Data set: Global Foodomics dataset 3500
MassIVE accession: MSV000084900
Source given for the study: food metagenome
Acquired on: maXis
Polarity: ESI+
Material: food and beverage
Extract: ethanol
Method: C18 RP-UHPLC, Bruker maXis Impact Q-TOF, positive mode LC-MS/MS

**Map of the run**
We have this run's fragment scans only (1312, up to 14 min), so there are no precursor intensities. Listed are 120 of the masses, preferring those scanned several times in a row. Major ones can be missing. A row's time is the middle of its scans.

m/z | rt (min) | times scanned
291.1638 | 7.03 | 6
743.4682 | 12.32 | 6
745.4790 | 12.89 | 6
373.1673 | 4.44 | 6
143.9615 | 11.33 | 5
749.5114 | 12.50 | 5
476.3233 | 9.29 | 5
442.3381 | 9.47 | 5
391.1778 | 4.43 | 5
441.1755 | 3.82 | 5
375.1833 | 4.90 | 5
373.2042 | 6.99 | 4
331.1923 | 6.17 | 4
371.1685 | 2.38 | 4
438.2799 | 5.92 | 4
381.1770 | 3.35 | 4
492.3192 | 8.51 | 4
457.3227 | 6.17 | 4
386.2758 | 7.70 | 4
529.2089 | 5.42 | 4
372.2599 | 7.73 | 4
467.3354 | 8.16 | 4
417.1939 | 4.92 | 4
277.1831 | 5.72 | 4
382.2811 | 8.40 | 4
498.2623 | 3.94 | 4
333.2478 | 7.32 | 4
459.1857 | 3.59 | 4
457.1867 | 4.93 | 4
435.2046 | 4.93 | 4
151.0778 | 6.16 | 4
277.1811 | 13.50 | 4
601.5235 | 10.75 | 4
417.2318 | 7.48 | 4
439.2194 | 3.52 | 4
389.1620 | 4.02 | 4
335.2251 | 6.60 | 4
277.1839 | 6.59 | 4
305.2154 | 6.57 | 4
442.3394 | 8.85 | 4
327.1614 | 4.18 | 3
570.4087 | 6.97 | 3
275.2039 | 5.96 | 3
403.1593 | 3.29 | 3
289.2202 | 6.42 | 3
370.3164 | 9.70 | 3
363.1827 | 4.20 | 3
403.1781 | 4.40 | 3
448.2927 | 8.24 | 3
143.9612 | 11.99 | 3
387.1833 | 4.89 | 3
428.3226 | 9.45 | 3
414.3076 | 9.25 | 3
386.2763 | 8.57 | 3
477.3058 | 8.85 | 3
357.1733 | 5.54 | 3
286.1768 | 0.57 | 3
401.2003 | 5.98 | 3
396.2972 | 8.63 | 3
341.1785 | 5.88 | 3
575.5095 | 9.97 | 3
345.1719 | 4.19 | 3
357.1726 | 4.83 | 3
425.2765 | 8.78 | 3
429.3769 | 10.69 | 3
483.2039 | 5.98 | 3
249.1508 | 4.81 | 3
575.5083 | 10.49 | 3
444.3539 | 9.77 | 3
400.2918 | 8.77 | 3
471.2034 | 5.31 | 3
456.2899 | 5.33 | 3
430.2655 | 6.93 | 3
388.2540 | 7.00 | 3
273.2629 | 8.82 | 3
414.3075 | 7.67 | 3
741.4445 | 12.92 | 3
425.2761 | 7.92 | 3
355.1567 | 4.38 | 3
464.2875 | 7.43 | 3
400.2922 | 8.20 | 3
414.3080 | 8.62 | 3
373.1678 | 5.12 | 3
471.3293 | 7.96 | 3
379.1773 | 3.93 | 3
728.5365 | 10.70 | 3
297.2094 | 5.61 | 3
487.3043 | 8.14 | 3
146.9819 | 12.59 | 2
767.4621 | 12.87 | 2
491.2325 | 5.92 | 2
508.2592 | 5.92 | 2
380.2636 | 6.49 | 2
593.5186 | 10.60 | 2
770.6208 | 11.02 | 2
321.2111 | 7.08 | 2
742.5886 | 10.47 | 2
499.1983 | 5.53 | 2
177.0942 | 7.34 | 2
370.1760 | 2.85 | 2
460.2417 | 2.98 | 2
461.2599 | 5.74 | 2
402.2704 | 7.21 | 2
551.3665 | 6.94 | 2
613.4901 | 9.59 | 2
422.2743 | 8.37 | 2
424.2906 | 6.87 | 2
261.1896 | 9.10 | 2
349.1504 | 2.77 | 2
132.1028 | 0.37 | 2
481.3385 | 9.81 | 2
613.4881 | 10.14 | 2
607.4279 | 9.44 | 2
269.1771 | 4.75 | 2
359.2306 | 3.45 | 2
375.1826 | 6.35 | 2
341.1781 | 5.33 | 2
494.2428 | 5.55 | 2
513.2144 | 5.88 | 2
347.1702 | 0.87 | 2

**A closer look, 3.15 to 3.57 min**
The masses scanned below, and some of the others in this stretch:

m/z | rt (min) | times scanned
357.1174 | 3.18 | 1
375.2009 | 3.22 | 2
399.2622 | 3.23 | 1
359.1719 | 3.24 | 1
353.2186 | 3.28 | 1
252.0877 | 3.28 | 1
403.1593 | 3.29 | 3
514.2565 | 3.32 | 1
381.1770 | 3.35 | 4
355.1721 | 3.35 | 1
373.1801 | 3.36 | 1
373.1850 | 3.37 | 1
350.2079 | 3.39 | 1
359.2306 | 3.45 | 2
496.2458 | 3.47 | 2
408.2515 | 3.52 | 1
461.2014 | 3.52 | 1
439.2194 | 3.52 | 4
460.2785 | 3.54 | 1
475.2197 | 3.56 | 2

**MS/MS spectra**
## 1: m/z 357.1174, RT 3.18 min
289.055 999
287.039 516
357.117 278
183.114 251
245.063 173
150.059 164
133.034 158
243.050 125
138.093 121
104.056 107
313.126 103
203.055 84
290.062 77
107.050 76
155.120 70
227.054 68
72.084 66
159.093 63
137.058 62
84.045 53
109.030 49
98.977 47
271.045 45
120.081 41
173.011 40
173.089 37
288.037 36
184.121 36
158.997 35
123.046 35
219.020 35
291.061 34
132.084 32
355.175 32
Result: C14H22NaO9+; most likely C14H22O9 as [M+Na]+. No structure assigned.
Ranked candidates for C14H22O9 [M+Na]+: 9% C=CC(C)(C)OC1OC(COC(=O)CC(=O)O)C(O)C(O)C1O (in silico); 3% CC(C)=CCOC1OC(COC(=O)CC(=O)O)C(O)C(O)C1O (in silico); 88% something else

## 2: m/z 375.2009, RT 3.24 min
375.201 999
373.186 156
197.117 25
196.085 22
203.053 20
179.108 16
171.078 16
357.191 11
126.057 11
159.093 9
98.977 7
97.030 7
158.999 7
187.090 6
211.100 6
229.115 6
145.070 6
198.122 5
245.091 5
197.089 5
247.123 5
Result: Low-mass fragments fit 159.093 C10H11N2+, 126.057 C6H8NO2+.

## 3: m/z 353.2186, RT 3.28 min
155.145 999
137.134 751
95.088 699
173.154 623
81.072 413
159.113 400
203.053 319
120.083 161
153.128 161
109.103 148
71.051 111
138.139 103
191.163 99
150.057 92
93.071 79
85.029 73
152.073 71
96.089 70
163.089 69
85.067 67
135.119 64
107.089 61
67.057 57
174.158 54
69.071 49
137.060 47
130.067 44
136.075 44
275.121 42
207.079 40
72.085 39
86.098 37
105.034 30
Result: Tentative composition C17H29N4O4+. This ion alone may not settle the call.

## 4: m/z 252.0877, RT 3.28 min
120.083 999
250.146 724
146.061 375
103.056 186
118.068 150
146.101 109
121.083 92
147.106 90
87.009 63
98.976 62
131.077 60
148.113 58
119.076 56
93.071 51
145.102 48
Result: Tentative composition C12H14NO5+.
Ranked candidates for C12H13NO5 [M+H]+: 34% n-carboxyacetyl-d-phenylalanine, O=C(O)CC(=O)NC(Cc1ccccc1)C(=O)O; 66% something else

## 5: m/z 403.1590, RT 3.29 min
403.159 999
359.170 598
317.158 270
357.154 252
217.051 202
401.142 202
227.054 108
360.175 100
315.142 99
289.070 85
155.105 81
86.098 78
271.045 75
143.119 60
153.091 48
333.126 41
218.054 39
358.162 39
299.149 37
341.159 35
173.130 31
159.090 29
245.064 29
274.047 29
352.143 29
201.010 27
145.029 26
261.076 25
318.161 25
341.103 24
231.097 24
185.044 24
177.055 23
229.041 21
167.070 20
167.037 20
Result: Tentative formulas, best first: C14H23N6O8+ 0.08. Mass differences fit CH2O2 to 357.154. Low-mass fragments fit 143.119 C7H15N2O+, 86.098 C5H12N+.

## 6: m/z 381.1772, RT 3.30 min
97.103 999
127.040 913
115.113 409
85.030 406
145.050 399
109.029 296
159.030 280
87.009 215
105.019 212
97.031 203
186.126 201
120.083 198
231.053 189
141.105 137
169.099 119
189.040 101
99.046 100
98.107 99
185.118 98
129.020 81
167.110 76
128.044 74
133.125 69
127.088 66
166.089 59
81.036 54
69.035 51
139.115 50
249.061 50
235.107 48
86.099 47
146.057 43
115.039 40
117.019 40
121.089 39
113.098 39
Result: Low-mass fragments fit 127.040 C6H7O3+, 115.113 C7H15O+, 105.019 C3H5O4+, 97.103 C7H13+, 87.009 C3H3O3+.

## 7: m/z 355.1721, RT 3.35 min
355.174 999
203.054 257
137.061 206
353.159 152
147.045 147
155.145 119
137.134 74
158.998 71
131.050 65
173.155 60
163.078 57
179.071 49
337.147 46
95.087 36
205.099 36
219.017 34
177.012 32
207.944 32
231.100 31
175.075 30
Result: Low-mass fragments fit 155.145 C10H19O+, 137.134 C10H17+, 95.087 C7H11+.

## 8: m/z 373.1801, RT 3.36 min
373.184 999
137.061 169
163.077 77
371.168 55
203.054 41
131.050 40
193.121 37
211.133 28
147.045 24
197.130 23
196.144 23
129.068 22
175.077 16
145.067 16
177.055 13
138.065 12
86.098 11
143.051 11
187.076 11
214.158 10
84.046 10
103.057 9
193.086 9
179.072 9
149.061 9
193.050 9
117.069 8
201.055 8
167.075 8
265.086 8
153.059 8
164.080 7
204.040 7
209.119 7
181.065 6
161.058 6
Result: Low-mass fragments fit 86.098 C5H12N+, 84.046 C4H6NO+.

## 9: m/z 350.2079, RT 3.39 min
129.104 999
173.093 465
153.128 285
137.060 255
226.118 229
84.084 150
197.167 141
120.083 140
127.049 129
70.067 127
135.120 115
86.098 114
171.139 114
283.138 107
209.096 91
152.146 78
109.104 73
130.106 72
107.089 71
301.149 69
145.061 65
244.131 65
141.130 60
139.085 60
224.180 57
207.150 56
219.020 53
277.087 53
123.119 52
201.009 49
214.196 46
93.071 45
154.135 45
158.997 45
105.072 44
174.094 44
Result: C18H28N3O4+; most likely C18H27N3O4 as [M+H]+. No structure assigned.

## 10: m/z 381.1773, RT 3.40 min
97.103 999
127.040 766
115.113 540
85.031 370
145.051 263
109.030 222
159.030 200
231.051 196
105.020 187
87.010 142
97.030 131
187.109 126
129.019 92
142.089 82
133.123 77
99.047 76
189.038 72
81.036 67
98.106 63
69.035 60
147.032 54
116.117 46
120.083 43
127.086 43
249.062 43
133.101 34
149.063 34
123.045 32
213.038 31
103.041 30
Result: C16H29O10+; most likely C16H28O10 as [M+H]+. No structure assigned. Class: Fatty Acyls.

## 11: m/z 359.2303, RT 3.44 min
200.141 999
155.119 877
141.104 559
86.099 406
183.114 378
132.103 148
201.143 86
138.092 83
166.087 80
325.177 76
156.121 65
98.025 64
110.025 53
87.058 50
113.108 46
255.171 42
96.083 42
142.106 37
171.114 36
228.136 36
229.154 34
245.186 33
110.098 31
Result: [M+H]+ of C16H30N4O5; a weak lead is Asn-Leu-Ile, CCC(C)C(NC(=O)C(CC(C)C)NC(=O)C(N)CC(N)=O)C(=O)O or something close to it.

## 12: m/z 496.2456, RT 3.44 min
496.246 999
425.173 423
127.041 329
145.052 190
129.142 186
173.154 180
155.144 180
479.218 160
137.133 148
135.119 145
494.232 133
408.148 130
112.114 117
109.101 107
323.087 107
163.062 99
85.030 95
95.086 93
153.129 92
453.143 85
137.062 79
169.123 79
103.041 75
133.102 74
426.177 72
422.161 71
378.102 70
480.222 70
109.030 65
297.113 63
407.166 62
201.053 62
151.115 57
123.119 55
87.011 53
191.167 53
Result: C27H34N3O6+; most likely C27H33N3O6 as [M+H]+. No structure assigned. This scan alone may not settle the call.
Ranked candidates for C27H33N3O6 [M+H]+: 9% COc1ccc2cc1Oc1cc(cc(OC)c1O)C=CC(=O)NCCCCNCCCNC(=O)C=C2; 7% COc1cc2cc(OC)c1C=CC(=O)NCCCCNCCCNC(=O)C=Cc1ccc(O)c(c1)O2; 6% COc1c2ccc(c1OC)Oc1cc(ccc1O)C=CC(=O)NCCCNCCCCNC(=O)C=C2; 78% something else

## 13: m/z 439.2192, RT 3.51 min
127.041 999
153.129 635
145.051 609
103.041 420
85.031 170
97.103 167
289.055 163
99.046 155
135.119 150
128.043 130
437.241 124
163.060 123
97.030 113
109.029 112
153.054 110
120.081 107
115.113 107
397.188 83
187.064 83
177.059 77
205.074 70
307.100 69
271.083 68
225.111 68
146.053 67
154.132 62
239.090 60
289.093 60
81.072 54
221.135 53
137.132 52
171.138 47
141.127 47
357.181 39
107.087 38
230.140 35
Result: Mass differences fit C12H20O10 to 115.113. Low-mass fragments fit 153.129 C10H17O+, 135.119 C10H15+, 127.041 C6H7O3+, 120.081 C8H10N+, 103.041 C4H7O3+.

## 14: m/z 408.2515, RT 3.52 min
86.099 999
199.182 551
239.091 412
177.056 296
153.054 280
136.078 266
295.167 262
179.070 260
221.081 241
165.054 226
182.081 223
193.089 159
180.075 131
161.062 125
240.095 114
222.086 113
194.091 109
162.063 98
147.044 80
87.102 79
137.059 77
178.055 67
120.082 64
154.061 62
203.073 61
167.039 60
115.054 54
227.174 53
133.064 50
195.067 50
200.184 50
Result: C21H34N3O5+; most likely C21H33N3O5 as [M+H]+. No structure assigned. This scan alone may not settle the call.
Ranked candidates for C21H33N3O5 [M+H]+: 10% Ile-Ile-Tyr, CCC(C)C(N)C(=O)NC(C(=O)NC(Cc1ccc(O)cc1)C(=O)O)C(C)CC; 6% Ile-Leu-Tyr, CCC(C)C(N)C(=O)NC(CC(C)C)C(=O)NC(Cc1ccc(O)cc1)C(=O)O; 5% Leu-Leu-Tyr, CC(C)CC(N)C(=O)NC(CC(C)C)C(=O)NC(Cc1ccc(O)cc1)C(=O)O; 4% Leu-Ile-Tyr, CCC(C)C(NC(=O)C(N)CC(C)C)C(=O)NC(Cc1ccc(O)cc1)C(=O)O; 75% something else

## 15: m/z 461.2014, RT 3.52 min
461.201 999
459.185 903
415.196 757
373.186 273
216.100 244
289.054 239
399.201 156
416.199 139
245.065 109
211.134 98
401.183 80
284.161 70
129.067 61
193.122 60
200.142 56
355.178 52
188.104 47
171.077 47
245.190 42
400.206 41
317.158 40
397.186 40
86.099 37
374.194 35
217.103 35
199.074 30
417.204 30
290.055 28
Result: C19H34NaO11+; most likely C19H34O11 as [M+Na]+. No structure assigned. This ion alone may not settle the call.

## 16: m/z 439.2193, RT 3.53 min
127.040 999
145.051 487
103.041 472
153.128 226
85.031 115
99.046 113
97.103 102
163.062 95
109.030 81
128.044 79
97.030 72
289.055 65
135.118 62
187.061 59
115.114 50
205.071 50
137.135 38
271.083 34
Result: Elutes with scan 15, and the two masses fit one molecule, C19H34O11, as [M+Na]+ there and [M+H]+ here. So this ion is probably C19H35O11+.

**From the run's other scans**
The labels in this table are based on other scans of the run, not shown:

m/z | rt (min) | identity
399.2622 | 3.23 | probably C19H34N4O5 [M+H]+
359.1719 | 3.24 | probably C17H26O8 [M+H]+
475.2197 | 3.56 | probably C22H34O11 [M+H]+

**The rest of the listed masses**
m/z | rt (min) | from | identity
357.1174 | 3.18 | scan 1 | probably C14H22O9 [M+Na]+
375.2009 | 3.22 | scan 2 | unassigned
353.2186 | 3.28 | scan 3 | tentatively C17H29N4O4+
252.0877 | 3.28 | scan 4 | tentatively C12H14NO5+
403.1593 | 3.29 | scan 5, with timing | probably [M+Na]+ of the molecule that gives 381.1770 (C16H28O10)
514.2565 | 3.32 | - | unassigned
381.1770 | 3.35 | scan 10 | probably C16H28O10 [M+H]+
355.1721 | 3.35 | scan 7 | unassigned
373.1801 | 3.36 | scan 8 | unassigned
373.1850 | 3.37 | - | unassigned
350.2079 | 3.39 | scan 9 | probably C18H27N3O4 [M+H]+
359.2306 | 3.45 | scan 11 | tentatively Asn-Leu-Ile or an isomer, C16H30N4O5 [M+H]+
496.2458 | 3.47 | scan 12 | probably C27H33N3O6 [M+H]+
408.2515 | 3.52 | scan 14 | probably C21H33N3O5 [M+H]+
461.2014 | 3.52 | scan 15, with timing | probably [M+Na]+ of the molecule that gives 439.2194 (C19H34O11)
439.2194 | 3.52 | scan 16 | probably C19H34O11 [M+H]+
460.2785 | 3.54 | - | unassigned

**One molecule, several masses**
- At 3.35 min, 2 masses probably come from one molecule, C16H28O10: 381.1770 [M+H]+ and 403.1593 [M+Na]+.
- At 3.52 min, 2 masses probably come from one molecule, C19H34O11: 439.2194 [M+H]+ and 461.2014 [M+Na]+.